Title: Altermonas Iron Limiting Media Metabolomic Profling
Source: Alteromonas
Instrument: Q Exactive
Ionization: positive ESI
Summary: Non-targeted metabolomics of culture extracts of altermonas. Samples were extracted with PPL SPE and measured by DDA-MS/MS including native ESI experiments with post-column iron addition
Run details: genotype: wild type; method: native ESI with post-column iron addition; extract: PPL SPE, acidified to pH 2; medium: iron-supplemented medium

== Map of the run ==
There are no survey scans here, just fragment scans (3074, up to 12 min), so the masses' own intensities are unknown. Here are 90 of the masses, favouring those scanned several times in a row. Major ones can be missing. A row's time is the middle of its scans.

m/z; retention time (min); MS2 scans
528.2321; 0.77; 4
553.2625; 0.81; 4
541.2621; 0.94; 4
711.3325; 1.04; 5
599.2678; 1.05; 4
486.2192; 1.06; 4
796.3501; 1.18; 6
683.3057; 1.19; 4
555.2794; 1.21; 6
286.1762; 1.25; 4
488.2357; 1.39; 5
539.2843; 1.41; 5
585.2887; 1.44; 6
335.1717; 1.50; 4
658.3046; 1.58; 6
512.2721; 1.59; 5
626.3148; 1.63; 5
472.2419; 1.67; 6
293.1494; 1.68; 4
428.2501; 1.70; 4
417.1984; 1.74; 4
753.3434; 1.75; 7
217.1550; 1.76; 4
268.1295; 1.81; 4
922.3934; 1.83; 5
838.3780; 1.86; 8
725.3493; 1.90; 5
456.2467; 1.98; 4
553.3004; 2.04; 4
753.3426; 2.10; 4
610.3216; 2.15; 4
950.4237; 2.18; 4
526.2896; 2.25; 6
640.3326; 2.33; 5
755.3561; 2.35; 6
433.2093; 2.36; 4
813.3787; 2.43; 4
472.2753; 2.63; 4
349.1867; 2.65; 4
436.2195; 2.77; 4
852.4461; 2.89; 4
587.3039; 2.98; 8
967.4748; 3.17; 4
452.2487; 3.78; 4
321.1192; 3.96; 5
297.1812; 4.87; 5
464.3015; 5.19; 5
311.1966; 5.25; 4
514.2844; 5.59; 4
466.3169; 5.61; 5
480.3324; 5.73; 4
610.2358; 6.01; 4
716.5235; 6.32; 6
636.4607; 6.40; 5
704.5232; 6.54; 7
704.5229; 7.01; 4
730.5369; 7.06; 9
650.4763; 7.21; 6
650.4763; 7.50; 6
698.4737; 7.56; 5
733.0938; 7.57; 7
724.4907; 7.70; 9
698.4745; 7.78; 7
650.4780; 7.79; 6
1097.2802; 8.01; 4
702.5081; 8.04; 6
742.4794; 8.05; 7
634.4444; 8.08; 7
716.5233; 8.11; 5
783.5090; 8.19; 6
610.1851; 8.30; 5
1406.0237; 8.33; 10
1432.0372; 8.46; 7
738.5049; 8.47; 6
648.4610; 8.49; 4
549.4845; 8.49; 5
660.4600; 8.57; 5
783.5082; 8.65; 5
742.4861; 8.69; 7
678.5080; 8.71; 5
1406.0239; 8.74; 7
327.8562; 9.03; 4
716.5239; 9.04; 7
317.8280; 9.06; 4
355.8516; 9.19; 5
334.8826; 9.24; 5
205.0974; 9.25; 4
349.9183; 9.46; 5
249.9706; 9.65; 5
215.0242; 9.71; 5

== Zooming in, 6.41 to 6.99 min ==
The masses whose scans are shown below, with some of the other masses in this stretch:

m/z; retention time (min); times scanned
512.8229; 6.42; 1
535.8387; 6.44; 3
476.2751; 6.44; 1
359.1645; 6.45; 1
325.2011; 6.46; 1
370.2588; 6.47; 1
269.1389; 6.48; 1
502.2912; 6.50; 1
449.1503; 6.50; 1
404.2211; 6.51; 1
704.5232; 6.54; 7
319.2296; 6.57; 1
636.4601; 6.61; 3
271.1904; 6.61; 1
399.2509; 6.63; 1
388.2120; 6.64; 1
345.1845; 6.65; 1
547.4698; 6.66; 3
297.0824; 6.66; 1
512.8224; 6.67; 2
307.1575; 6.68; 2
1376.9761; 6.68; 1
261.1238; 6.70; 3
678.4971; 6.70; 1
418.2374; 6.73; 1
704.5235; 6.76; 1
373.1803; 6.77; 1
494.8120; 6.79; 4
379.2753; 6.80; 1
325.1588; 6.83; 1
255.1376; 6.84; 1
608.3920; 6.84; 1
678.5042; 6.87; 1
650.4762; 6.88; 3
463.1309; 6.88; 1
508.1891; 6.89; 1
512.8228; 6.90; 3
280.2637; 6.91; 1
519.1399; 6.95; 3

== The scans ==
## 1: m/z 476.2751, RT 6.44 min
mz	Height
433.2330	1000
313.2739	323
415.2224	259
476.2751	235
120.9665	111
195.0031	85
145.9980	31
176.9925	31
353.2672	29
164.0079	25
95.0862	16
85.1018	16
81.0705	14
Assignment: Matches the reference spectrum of LPE 16:0: C21H44NO7P, ion [M+Na]+. The spectrum gives chain length, not branching or attachment site. Compound class: lysophosphatidylethanolamine.
Peak assignments:
85.1018: C6H13+
95.0862: C7H11+
145.9980: C2H6NNaO3P+
164.0079: C2H8NNaO4P+
176.9925: C3H7NaO5P+
195.0031: C3H9NaO6P+
313.2739: C19H37O3+
353.2672: C19H38NaO4+
415.2224: C19H37NaO6P+ loss of C2H7NO
433.2330: C19H39NaO7P+ loss of C2H5N
476.2751: C21H44NNaO7P+ (precursor)

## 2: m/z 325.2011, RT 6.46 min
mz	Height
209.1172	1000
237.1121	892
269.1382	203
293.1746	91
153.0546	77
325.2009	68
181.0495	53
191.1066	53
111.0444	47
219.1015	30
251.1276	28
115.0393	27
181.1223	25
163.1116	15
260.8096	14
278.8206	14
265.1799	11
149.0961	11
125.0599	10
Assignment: Likely formula C18H28O5 ([M+H]+, ion C18H29O5+). Confidence 0.84.
Peak assignments:
111.0444: C6H7O2+
153.0546: C8H9O3+
181.0495: C9H9O4+
191.1066: C12H15O2+
209.1172: C12H17O3+
237.1121: C13H17O4+ loss of C5H12O
269.1382: C14H21O5+ loss of C4H8
293.1746: C17H25O4+ loss of CH4O
325.2009: C18H29O5+ (precursor)

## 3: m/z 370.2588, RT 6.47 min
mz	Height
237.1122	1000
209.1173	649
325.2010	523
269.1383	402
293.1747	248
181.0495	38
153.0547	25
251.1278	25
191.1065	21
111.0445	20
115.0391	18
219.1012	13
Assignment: Ion formula probably C20H36NO5+. Confidence 0.60.
Peak assignments:
209.1173: C12H17O3+
269.1383: C14H21O5+
293.1747: C17H25O4+
325.2010: C18H29O5+ loss of C2H7N

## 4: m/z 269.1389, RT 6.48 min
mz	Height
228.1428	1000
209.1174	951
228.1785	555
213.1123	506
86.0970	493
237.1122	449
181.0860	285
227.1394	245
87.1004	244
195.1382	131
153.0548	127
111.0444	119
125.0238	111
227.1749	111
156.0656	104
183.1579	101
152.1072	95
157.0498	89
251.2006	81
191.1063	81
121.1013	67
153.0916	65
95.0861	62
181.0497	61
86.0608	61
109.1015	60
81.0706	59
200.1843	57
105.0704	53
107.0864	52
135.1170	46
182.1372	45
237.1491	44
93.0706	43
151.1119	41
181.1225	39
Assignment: Precursor loses CH4O to 237.1122, C2H4O2 to 209.1174, C2H2O3 to 195.1382. Low-mass fragments fit 157.0498 C7H9O4+, 153.0916 C9H13O2+, 153.0548 C8H9O3+, 152.1072 C9H14NO+, 125.0238 C6H5O3+, 121.1013 C9H13+, 111.0444 C6H7O2+, 109.1015 C8H13+, 105.0704 C8H9+, 95.0861 C7H11+, 86.0970 C5H12N+, 86.0608 C4H8NO+, 81.0706 C6H9+. Commonly read as 86.0970 (leucine or isoleucine immonium), though other structures fit.

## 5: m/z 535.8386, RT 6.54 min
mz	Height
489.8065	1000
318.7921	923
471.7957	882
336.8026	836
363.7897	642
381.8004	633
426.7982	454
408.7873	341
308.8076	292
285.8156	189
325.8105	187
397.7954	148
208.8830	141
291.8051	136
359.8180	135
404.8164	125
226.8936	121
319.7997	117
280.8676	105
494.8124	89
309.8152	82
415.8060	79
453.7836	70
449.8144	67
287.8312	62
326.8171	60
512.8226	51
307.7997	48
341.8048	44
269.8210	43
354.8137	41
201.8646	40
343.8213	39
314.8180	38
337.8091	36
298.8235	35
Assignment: Likely inorganic or metal-containing ion. Confidence 0.80.

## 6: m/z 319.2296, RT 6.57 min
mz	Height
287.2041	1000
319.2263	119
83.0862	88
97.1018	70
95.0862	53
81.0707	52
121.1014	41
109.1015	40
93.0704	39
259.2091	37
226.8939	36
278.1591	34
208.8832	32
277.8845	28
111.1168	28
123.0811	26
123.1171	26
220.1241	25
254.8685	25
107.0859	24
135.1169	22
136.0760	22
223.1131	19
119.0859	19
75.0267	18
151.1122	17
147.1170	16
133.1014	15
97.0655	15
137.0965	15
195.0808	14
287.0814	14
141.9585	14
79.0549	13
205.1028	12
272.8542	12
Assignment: Ion formula probably C20H31O3+. Some main peaks are unassigned, so the spectrum may be mixed.

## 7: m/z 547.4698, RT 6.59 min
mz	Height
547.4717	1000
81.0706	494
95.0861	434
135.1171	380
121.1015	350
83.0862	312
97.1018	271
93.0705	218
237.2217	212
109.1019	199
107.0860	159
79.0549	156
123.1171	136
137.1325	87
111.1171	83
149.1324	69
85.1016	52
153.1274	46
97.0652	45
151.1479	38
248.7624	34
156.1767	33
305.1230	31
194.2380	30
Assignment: Ion formula probably C35H63O4+.
Peak assignments:
79.0549: C6H7+
81.0706: C6H9+
83.0862: C6H11+
85.1016: C6H13+
93.0705: C7H9+
95.0861: C7H11+
97.0652: C6H9O+
97.1018: C7H13+
107.0860: C8H11+
109.1019: C8H13+
111.1171: C8H15+
121.1015: C9H13+
123.1171: C9H15+
135.1171: C10H15+
137.1325: C10H17+
149.1324: C11H17+
151.1479: C11H19+
153.1274: C10H17O+
237.2217: C16H29O+
547.4717: C35H63O4+ (precursor)

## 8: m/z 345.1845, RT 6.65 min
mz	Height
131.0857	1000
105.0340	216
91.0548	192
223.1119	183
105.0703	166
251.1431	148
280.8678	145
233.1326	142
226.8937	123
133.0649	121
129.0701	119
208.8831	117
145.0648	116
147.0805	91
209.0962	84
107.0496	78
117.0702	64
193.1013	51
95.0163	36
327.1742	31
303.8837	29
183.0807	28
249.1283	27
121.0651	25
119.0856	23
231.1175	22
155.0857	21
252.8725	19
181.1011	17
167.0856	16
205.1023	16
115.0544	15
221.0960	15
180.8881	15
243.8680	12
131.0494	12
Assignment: Ion formula probably C24H25O2+. Confidence 0.84.
Peak assignments:
91.0548: C7H7+
105.0340: C7H5O+
105.0703: C8H9+
107.0496: C7H7O+
117.0702: C9H9+
129.0701: C10H9+
131.0857: C10H11+
133.0649: C9H9O+
145.0648: C10H9O+
147.0805: C10H11O+
193.1013: C15H13+
209.0962: C15H13O+
223.1119: C16H15O+
233.1326: C18H17+
251.1431: C18H19O+ loss of C6H6O

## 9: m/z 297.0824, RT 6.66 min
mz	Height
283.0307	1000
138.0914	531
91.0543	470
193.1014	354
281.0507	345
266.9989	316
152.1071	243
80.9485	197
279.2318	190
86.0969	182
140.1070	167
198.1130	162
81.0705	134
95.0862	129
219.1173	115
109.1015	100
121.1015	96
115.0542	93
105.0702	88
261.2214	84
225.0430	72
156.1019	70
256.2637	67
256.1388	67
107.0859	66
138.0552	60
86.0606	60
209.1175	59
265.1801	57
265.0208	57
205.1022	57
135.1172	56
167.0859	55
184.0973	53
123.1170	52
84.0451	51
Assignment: Low-mass fragments fit 138.0552 C7H8NO2+, 95.0862 C7H11+, 91.0543 C7H7+, 86.0969 C5H12N+, 86.0606 C4H8NO+, 84.0451 C4H6NO+, 81.0705 C6H9+. Commonly read as 91.0543 (benzyl or tropylium), 86.0969 (leucine or isoleucine immonium), though other structures fit.

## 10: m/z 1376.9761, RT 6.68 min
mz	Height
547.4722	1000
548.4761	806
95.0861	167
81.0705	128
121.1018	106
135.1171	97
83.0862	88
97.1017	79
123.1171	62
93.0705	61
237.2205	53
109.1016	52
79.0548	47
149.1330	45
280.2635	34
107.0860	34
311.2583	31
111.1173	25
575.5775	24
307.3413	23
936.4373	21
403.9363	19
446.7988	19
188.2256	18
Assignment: Low-mass fragments fit 135.1171 C10H15+, 123.1171 C9H15+, 121.1018 C9H13+, 109.1016 C8H13+, 97.1017 C7H13+, 95.0861 C7H11+, 93.0705 C7H9+, 83.0862 C6H11+, 81.0705 C6H9+.

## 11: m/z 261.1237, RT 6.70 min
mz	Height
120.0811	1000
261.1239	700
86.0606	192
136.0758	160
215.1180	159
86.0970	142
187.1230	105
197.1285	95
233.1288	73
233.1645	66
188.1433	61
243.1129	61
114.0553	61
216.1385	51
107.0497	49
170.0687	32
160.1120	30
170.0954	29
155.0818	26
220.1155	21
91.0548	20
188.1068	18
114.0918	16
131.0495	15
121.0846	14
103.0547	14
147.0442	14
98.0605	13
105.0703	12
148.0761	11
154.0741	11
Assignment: [M+H]+ of C14H16N2O3; probably cyclo(-L-Phe-D-6-Hyp), O=C1C(Cc2ccccc2)N=C(O)C2(O)CCCN12 or a near isomer. Confidence 0.72. Class: Carboxylic acids and derivatives.
Peak assignments:
86.0606: C4H8NO+
86.0970: C5H12N+
107.0497: C7H7O+
114.0553: C5H8NO2+
120.0811: C8H10N+
136.0758: C8H10NO+
187.1230: C12H15N2+ loss of C2H2O3
215.1180: C13H15N2O+ loss of CH2O2
233.1288: C13H17N2O2+ loss of CO
243.1129: C14H15N2O2+ loss of H2O
261.1239: C14H17N2O3+ (precursor)

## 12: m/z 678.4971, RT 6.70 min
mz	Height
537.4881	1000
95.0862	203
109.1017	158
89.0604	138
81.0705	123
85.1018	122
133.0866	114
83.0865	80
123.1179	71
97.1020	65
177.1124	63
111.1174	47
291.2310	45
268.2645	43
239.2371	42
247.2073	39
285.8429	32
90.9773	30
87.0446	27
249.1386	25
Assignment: Ranked ion formulas (unconfirmed): C36H72NO8S+, score 0.68; C39H68NO8+, score 0.11. The first would be C36H71NO8S as [M+H]+. Assuming C36H72NO8S+: peaks explained: 537.4881 C34H65O4+, 291.2310 C19H31O2+, 268.2645 C17H34NO+, 239.2371 C16H31O+, 123.1179 C9H15+, 111.1174 C8H15+, 109.1017 C8H13+, 97.1020 C7H13+, 95.0862 C7H11+, 85.1018 C6H13+, 83.0865 C6H11+, 81.0705 C6H9+.

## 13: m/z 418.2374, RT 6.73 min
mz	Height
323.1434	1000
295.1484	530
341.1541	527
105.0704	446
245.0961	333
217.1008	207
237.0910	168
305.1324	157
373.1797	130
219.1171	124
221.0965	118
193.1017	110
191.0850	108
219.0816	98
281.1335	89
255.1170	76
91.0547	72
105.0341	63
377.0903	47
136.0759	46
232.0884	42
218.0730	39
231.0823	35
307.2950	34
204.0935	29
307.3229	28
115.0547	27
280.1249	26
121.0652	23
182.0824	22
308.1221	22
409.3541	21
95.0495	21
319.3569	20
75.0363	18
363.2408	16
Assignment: Precursor loses C2H7N to 373.1797. Ranked ion formulas (unconfirmed): C27H32NO3+, score 0.57; C19H36N3O5S+, score 0.16. The first would be C27H31NO3 as [M+H]+. Assuming C27H32NO3+: assigned ions: 373.1797 C25H25O3+, 341.1541 C24H21O2+, 323.1434 C24H19O+, 305.1324 C24H17+, 255.1170 C20H15+, 245.0961 C18H13O+, 237.0910 C16H13O2+, 221.0965 C16H13O+, 219.1171 C17H15+, 219.0816 C16H11O+, 217.1008 C17H13+, 193.1017 C15H13+, 191.0850 C15H11+, 136.0759 C8H10NO+, 105.0704 C8H9+, 105.0341 C7H5O+, 91.0547 C7H7+.

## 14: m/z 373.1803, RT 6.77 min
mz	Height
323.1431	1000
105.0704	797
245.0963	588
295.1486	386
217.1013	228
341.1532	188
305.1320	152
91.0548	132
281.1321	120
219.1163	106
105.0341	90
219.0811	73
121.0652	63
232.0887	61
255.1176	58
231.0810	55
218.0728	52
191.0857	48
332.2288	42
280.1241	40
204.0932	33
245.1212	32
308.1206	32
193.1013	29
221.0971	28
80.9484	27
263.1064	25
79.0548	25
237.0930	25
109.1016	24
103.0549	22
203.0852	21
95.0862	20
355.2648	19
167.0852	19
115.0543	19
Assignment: Ion formula probably C25H25O3+. Confidence 0.79.
Chance of each structure for C25H24O3 [M+H]+:
4% COC(=O)C1C(c2ccccc2)C(c2ccccc2)CC1(O)c1ccccc1
4% methyl (E)-4-hydroxy-3,4,6-triphenylhex-5-enoate, COC(=O)CC(c1ccccc1)C(O)(C=Cc1ccccc1)c1ccccc1
4% COC(=O)C1C(c2ccc(C)cc2)c2ccccc2C(O)C1c1ccccc1
88% not listed
Peak assignments:
91.0548: C7H7+
105.0341: C7H5O+
105.0704: C8H9+
121.0652: C8H9O+
191.0857: C15H11+
217.1013: C17H13+
219.0811: C16H11O+
219.1163: C17H15+
231.0810: C17H11O+
245.0963: C18H13O+
255.1176: C20H15+
281.1321: C22H17+ loss of C3H8O3
295.1486: C23H19+ loss of C2H6O3
305.1320: C24H17+
323.1431: C24H19O+
341.1532: C24H21O2+ loss of CH4O

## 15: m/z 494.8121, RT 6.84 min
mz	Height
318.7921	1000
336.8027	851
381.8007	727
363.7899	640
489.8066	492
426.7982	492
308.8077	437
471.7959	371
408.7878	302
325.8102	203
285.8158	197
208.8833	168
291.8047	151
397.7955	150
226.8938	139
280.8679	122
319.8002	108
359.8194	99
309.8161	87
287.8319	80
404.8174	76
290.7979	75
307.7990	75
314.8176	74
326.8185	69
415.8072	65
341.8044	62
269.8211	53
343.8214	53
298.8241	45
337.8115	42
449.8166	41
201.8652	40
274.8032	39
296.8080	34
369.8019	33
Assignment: Likely inorganic or metal-containing ion. Confidence 0.80.

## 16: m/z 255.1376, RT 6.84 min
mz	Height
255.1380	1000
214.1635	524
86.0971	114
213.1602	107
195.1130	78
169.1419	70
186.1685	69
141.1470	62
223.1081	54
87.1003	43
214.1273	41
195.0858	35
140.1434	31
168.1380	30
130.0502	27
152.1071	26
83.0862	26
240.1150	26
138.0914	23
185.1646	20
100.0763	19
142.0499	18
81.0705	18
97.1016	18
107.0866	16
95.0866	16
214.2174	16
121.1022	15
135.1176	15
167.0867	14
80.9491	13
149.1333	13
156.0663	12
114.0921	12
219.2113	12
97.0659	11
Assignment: Low-mass fragments fit 140.1434 C9H18N+, 86.0971 C5H12N+. Commonly read as 86.0971 (leucine or isoleucine immonium), though other structures fit.

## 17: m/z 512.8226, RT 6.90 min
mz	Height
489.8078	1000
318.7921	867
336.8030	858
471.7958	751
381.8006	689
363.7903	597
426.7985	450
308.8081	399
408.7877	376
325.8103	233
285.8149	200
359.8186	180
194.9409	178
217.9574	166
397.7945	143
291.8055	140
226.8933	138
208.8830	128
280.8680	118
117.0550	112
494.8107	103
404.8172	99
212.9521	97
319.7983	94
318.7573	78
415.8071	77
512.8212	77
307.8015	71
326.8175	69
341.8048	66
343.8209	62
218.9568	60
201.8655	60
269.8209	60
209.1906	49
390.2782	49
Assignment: Likely inorganic or metal-containing ion. Confidence 0.80.

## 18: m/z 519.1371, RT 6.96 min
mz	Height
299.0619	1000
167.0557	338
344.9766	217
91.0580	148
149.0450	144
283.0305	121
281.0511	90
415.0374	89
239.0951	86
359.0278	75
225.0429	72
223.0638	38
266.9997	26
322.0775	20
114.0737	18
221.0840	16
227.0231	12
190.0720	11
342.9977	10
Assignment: Likely siloxane background ion. Confidence 0.95.

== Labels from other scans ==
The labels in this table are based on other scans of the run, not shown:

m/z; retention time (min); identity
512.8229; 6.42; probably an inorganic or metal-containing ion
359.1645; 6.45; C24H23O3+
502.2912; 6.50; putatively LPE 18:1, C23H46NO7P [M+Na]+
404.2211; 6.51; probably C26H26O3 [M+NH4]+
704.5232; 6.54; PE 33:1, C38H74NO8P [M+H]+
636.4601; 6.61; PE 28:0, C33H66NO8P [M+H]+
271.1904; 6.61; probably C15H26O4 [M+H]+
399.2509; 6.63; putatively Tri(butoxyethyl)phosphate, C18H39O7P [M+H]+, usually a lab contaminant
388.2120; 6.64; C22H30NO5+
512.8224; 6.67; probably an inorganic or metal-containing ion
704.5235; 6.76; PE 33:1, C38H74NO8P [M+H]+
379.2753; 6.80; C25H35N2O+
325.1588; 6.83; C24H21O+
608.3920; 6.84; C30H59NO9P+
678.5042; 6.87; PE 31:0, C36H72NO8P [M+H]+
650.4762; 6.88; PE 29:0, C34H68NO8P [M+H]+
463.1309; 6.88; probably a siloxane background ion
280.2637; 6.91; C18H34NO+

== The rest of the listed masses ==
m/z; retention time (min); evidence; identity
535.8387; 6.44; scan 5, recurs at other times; probably an inorganic or metal-containing ion (perhaps background, or a peak's tail)
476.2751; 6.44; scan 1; putatively LPE 16:0, C21H44NO7P [M+Na]+
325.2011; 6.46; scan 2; probably C18H28O5 [M+H]+
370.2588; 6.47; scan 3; tentatively C20H36NO5+
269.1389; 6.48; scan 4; unknown
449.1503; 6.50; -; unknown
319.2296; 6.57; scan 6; tentatively C20H31O3+ (the spectrum may be mixed)
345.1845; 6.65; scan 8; tentatively C24H25O2+
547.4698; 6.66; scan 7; tentatively C35H63O4+
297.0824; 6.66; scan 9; unknown
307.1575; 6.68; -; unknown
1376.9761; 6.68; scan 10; unknown
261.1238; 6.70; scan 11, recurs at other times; likely cyclo(-L-Phe-D-6-Hyp) or an isomer, C14H16N2O3 [M+H]+ (perhaps background, or a peak's tail)
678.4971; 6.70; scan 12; unknown
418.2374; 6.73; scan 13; unknown
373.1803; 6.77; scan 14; tentatively C25H25O3+
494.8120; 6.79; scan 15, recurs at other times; probably an inorganic or metal-containing ion (perhaps background, or a peak's tail)
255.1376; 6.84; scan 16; unknown
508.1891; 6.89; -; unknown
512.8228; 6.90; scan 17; probably an inorganic or metal-containing ion
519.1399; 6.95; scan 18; probably a siloxane background ion